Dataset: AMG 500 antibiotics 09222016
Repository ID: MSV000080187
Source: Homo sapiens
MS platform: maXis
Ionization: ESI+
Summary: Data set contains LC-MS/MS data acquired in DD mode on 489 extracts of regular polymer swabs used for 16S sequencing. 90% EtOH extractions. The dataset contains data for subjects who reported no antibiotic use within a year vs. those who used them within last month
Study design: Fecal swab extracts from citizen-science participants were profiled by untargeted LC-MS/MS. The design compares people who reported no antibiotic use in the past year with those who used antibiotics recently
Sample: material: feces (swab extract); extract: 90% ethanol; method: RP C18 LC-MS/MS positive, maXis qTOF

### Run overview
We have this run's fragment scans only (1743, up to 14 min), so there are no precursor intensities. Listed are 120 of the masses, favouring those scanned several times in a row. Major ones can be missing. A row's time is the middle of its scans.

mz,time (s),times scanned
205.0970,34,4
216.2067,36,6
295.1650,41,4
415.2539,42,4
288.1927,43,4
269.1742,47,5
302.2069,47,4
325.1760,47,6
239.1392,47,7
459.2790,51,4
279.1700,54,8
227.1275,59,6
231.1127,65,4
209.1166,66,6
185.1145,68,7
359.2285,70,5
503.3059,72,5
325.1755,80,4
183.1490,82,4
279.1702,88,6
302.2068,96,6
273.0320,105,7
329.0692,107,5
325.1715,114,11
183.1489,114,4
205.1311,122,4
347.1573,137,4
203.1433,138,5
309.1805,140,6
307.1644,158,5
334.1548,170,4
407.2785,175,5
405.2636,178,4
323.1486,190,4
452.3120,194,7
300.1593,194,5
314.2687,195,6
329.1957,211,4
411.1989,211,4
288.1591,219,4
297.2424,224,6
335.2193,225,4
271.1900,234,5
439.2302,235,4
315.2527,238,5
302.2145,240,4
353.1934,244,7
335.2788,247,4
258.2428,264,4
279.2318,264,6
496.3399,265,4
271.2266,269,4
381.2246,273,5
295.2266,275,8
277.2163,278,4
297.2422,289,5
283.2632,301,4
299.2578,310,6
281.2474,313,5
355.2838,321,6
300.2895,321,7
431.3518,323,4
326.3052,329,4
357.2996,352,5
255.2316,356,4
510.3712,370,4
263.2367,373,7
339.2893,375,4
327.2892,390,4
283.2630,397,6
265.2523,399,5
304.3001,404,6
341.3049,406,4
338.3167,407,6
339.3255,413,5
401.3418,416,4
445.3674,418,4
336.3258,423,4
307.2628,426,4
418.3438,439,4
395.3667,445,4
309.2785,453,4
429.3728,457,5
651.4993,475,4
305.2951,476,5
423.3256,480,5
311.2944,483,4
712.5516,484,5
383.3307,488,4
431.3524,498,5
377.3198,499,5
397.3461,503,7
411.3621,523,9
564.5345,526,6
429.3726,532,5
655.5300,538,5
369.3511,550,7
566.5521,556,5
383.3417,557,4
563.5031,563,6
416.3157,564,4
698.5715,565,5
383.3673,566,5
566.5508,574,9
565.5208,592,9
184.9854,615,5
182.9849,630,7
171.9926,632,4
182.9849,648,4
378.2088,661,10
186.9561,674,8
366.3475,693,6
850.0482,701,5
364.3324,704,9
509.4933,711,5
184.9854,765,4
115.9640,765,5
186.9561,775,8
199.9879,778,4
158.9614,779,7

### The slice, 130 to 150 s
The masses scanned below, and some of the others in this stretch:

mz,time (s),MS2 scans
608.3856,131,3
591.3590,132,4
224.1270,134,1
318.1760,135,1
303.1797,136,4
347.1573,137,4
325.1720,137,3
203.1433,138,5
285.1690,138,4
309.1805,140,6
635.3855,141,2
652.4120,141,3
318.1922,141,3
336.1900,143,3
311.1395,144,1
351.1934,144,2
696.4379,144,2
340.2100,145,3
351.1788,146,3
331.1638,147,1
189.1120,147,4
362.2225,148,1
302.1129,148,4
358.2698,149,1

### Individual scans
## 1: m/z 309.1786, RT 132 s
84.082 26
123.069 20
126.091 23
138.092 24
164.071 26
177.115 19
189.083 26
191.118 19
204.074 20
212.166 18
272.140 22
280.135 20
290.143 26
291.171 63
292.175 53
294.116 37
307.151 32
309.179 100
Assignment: Fragments with one fitting formula: 138.092 C8H12NO+, 126.091 C7H12NO+. Formula: undetermined. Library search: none.

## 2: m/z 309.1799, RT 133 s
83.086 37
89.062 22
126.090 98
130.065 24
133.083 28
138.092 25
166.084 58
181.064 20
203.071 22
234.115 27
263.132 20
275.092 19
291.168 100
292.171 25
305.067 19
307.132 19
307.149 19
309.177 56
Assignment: Precursor loses H2O to 291.168. Fragments with one fitting formula: 138.092 C8H12NO+, 130.065 C9H8N+, 83.086 C6H11+. Possible markers: 130.065 (indole methylene). Formula: undetermined. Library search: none.

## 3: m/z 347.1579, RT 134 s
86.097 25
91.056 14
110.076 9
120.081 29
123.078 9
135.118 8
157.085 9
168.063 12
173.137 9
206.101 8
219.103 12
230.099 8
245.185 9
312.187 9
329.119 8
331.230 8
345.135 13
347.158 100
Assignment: Fragments with one fitting formula: 157.085 C8H13O3+, 120.081 C8H10N+. Possible markers: 120.081 (phenylalanine immonium). Formula: undetermined. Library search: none.

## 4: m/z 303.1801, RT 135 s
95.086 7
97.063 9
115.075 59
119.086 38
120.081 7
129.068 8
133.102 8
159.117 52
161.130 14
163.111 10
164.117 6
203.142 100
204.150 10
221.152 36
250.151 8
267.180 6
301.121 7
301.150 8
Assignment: Likely formula C15H26O6 ([M+H]+, ion C15H27O6+). Likely class: Prenol lipids.

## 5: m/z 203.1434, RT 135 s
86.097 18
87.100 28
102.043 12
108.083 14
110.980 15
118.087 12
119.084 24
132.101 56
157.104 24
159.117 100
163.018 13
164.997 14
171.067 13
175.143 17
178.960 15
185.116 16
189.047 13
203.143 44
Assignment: Formula: undetermined. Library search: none.

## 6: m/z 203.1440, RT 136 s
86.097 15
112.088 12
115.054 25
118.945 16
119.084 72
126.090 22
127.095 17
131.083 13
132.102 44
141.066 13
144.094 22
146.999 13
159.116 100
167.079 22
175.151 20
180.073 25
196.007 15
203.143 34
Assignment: Fragments with one fitting formula: 159.116 C12H15+, 115.054 C9H7+. Formula: undetermined. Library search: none.

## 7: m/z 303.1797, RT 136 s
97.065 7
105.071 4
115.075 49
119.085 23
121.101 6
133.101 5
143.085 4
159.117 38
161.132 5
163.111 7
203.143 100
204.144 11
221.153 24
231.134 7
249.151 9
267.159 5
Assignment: Likely formula C15H26O6 ([M+H]+, ion C15H27O6+).

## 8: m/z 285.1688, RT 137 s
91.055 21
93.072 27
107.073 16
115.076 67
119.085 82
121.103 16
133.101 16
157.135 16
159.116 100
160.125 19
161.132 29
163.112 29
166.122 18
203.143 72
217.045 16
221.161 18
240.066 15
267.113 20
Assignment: Fragments with one fitting formula: 161.132 C12H17+, 133.101 C10H13+, 119.085 C9H11+, 115.076 C6H11O2+. Formula: undetermined. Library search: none.

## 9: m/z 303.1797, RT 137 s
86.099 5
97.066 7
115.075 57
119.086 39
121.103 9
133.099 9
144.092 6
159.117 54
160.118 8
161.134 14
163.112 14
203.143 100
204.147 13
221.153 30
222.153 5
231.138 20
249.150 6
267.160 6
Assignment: Fragments: 203.143 C14H19O+, 159.117 C12H15+, 115.075 C6H11O2+. Likely formula C15H26O6 ([M+H]+, ion C15H27O6+).

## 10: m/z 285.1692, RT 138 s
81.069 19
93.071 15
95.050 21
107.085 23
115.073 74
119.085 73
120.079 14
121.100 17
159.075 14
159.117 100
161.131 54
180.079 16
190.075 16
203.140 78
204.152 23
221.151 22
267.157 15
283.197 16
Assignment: Fragments with one fitting formula: 159.117 C12H15+, 119.085 C9H11+. Formula: undetermined. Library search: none.

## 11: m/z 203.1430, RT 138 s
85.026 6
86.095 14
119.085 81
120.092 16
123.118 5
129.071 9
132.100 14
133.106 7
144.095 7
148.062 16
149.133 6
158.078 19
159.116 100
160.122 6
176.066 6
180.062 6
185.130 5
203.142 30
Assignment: Fragments with one fitting formula: 159.116 C12H15+, 149.133 C11H17+, 119.085 C9H11+. Formula: undetermined. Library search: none.

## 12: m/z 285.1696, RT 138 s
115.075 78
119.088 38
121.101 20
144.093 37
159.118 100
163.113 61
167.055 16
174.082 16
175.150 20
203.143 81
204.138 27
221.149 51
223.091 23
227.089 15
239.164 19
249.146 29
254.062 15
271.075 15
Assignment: Precursor loses CH2O2 to 239.164. Peaks explained: 203.143 C14H19O+, 159.118 C12H15+. Ion formula C15H25O5+; adduct and structure open.

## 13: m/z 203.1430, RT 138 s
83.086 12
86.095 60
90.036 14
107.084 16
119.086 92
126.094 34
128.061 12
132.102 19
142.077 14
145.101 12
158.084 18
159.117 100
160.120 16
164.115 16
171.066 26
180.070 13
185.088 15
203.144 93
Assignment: Precursor loses C2H7N to 158.084. Fragments with one fitting formula: 159.117 C12H15+, 145.101 C11H13+, 119.086 C9H11+, 83.086 C6H11+. Formula: undetermined. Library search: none.

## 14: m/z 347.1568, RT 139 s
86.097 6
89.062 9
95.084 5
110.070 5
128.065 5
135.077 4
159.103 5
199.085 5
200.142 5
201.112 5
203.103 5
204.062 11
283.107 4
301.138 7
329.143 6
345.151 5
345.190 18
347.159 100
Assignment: Fragments with one fitting formula: 86.097 C5H12N+. Possible markers: 86.097 (leucine or isoleucine immonium). Formula: undetermined. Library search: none.

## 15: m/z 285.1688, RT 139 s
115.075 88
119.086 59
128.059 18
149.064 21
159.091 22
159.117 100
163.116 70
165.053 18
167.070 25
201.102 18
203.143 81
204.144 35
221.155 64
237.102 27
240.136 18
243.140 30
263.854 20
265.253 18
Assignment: Ion formula C15H25O5+; adduct and structure open. This scan alone may not settle the call. Some main peaks are unassigned, so the spectrum may be mixed.

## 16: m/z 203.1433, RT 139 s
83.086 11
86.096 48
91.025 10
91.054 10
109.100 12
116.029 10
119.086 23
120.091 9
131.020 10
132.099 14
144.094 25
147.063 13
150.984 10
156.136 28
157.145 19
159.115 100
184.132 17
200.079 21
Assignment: Fragments with one fitting formula: 91.054 C7H7+. Formula: undetermined. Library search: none.

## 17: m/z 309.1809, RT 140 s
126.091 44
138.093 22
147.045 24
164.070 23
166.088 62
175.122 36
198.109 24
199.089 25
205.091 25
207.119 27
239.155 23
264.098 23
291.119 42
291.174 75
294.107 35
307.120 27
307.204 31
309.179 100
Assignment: Ion formula C16H25N2O4+; adduct and structure open. This scan alone may not settle the call. Some main peaks are unassigned, so the spectrum may be mixed.

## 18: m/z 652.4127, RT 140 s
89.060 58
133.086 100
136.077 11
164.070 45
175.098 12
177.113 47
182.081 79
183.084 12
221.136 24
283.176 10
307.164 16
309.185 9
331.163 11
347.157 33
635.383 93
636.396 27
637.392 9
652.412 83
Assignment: Best ion formula, uncertain: C28H62NO15+.

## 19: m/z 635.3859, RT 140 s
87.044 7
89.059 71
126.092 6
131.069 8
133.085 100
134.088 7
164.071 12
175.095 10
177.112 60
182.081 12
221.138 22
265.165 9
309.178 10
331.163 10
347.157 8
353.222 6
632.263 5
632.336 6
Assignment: Likely HO-PEG14-OH, OCCOCCOCCOCCOCCOCCOCCOCCOCCOCCOCCOCCOCCOCCO (C28H58O15, [M+H]+). Likely class: Organooxygen compounds. This scan alone may not settle the call.
Ranked candidates for C28H58O15 [M+H]+:
76% HO-PEG14-OH, OCCOCCOCCOCCOCCOCCOCCOCCOCCOCCOCCOCCOCCOCCO
24% none of these

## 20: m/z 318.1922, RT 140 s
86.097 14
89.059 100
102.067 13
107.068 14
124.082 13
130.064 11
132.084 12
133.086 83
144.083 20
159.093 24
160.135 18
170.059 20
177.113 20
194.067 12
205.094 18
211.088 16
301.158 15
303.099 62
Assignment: Fragments with one fitting formula: 133.086 C6H13O3+, 89.059 C4H9O2+, 86.097 C5H12N+. Possible markers: 133.086 (polyethylene glycol unit), 89.059 (polyethylene glycol unit). Formula: undetermined. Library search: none.

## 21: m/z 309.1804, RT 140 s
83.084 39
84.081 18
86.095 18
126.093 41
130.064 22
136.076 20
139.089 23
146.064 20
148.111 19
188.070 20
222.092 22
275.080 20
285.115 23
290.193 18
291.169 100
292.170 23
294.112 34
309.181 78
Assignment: Precursor loses H2O to 291.169. Best ion formula, uncertain: C16H25N2O4+. Some main peaks are unassigned, so the spectrum may be mixed.

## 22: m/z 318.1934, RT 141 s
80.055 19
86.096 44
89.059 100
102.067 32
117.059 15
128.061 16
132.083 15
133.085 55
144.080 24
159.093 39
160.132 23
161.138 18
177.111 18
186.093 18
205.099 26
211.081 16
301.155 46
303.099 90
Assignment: Fragments with one fitting formula: 144.080 C10H10N+, 86.096 C5H12N+. Possible markers: 86.096 (leucine or isoleucine immonium). Formula: undetermined. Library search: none.

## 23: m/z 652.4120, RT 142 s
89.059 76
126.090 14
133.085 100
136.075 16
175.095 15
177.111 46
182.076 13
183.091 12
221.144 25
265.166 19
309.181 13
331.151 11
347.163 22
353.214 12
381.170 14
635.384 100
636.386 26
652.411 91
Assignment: Elutes with scan 19, and the two masses fit one molecule, C28H58O15, as [M+H]+ there and [M+NH4]+ here. Precursor loses NH3 to 635.384. Likely HO-PEG14-OH, OCCOCCOCCOCCOCCOCCOCCOCCOCCOCCOCCOCCOCCOCCO (C28H58O15, [M+NH4]+). Likely class: Organooxygen compounds.
Ranked candidates for C28H58O15 [M+NH4]+:
82% HO-PEG14-OH, OCCOCCOCCOCCOCCOCCOCCOCCOCCOCCOCCOCCOCCOCCO
18% none of these

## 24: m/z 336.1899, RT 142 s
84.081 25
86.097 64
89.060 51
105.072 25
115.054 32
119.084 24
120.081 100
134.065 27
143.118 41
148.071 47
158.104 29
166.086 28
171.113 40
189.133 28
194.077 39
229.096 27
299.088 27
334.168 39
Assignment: Fragments with one fitting formula: 171.113 C8H15N2O2+, 143.118 C7H15N2O+, 120.081 C8H10N+, 89.060 C4H9O2+, 86.097 C5H12N+. Possible markers: 120.081 (phenylalanine immonium), 89.060 (polyethylene glycol unit), 86.097 (leucine or isoleucine immonium). Formula: undetermined. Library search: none.

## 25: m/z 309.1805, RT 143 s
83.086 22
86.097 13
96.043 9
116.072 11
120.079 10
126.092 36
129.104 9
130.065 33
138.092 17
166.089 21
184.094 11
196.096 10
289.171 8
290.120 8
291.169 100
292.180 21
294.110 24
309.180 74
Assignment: Precursor loses H2O to 291.169. Likely formula C16H24N2O4 ([M+H]+, ion C16H25N2O4+).

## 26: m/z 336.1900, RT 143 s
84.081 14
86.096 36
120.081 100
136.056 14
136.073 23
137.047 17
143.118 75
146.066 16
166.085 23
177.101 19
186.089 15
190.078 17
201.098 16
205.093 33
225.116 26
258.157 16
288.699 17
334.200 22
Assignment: Fragments with one fitting formula: 143.118 C7H15N2O+, 120.081 C8H10N+, 86.096 C5H12N+, 84.081 C5H10N+. Possible markers: 120.081 (phenylalanine immonium), 86.096 (leucine or isoleucine immonium). Formula: undetermined. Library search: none.

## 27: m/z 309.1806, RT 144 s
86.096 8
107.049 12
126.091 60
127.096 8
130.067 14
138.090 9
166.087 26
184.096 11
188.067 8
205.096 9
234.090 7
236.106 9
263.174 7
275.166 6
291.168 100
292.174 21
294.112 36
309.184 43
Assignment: Peaks explained: 166.087 C9H12NO2+, 126.091 C7H12NO+. Likely formula C16H24N2O4 ([M+H]+, ion C16H25N2O4+).

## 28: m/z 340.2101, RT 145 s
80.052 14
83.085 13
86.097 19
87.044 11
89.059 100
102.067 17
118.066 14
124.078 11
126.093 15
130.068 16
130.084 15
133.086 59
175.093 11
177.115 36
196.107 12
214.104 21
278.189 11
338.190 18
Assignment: Fragments with one fitting formula: 133.086 C6H13O3+, 87.044 C4H7O2+, 86.097 C5H12N+, 83.085 C6H11+. Possible markers: 133.086 (polyethylene glycol unit), 86.097 (leucine or isoleucine immonium). Formula: undetermined. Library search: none.

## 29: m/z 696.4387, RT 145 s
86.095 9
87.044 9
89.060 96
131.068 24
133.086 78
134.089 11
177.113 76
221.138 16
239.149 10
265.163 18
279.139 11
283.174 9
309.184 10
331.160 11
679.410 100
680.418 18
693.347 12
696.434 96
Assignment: Likely HO-PEG15-OH, OCCOCCOCCOCCOCCOCCOCCOCCOCCOCCOCCOCCOCCOCCOCCO (C30H62O16, [M+NH4]+). Likely class: Organooxygen compounds.
Ranked candidates for C30H62O16 [M+NH4]+:
72% HO-PEG15-OH, OCCOCCOCCOCCOCCOCCOCCOCCOCCOCCOCCOCCOCCOCCOCCO
28% none of these

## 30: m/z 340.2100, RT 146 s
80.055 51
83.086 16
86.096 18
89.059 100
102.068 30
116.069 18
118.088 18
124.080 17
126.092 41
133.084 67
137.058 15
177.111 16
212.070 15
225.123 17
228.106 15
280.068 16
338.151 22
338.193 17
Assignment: Fragments with one fitting formula: 126.092 C7H12NO+, 89.059 C4H9O2+, 86.096 C5H12N+, 83.086 C6H11+. Possible markers: 89.059 (polyethylene glycol unit), 86.096 (leucine or isoleucine immonium). Formula: undetermined. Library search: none.

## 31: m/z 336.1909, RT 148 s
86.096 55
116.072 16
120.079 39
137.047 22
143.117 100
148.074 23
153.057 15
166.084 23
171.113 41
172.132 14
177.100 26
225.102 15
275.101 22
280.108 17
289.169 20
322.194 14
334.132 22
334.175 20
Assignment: Best ion formula, uncertain: C17H26N3O4+.
Ranked candidates for C17H25N3O4 [M+H]+:
22% Gly-Leu-Phe, CC(C)CC(NC(=O)CN)C(=O)NC(Cc1ccccc1)C(=O)O
8% Leu-Gly-Phe, CC(C)CC(N)C(=O)NCC(=O)NC(Cc1ccccc1)C(=O)O
5% Gly-Ile-Phe, CCC(C)C(NC(=O)CN)C(=O)NC(Cc1ccccc1)C(=O)O
4% Ile-Gly-Phe, CCC(C)C(N)C(=O)NCC(=O)NC(Cc1ccccc1)C(=O)O
61% none of these

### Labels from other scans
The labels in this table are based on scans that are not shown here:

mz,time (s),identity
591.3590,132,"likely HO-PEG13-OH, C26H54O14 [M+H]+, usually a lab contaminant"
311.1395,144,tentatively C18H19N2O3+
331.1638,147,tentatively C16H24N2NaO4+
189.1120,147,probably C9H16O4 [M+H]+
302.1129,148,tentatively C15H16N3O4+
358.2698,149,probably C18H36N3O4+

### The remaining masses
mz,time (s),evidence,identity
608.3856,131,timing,"probably [M+NH4]+ of the molecule that gives 591.3590 (likely HO-PEG13-OH), usually a lab contaminant"
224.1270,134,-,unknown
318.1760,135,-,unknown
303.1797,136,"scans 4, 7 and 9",probably C15H26O6 [M+H]+
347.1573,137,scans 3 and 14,unknown
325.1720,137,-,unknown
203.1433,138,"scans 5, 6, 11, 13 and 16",unknown
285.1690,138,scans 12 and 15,probably C15H25O5+
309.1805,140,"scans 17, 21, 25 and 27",probably C16H24N2O4 [M+H]+
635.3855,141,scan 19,"likely HO-PEG14-OH, C28H58O15 [M+H]+, usually a lab contaminant"
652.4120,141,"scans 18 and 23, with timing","probably [M+NH4]+ of the molecule that gives 635.3855 (likely HO-PEG14-OH), usually a lab contaminant"
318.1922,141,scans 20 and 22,unknown
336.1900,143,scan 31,tentatively C17H26N3O4+
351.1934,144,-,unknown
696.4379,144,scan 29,"likely HO-PEG15-OH, C30H62O16 [M+NH4]+, usually a lab contaminant"
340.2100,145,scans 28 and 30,unknown
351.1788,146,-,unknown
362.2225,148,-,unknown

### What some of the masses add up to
- At 132 s, 2 masses probably come from one molecule, likely HO-PEG13-OH (C26H54O14), usually a lab contaminant: 591.3590 [M+H]+ and 608.3856 [M+NH4]+.
- At 141 s, 2 masses probably come from one molecule, likely HO-PEG14-OH (C28H58O15), usually a lab contaminant: 635.3855 [M+H]+ and 652.4120 [M+NH4]+.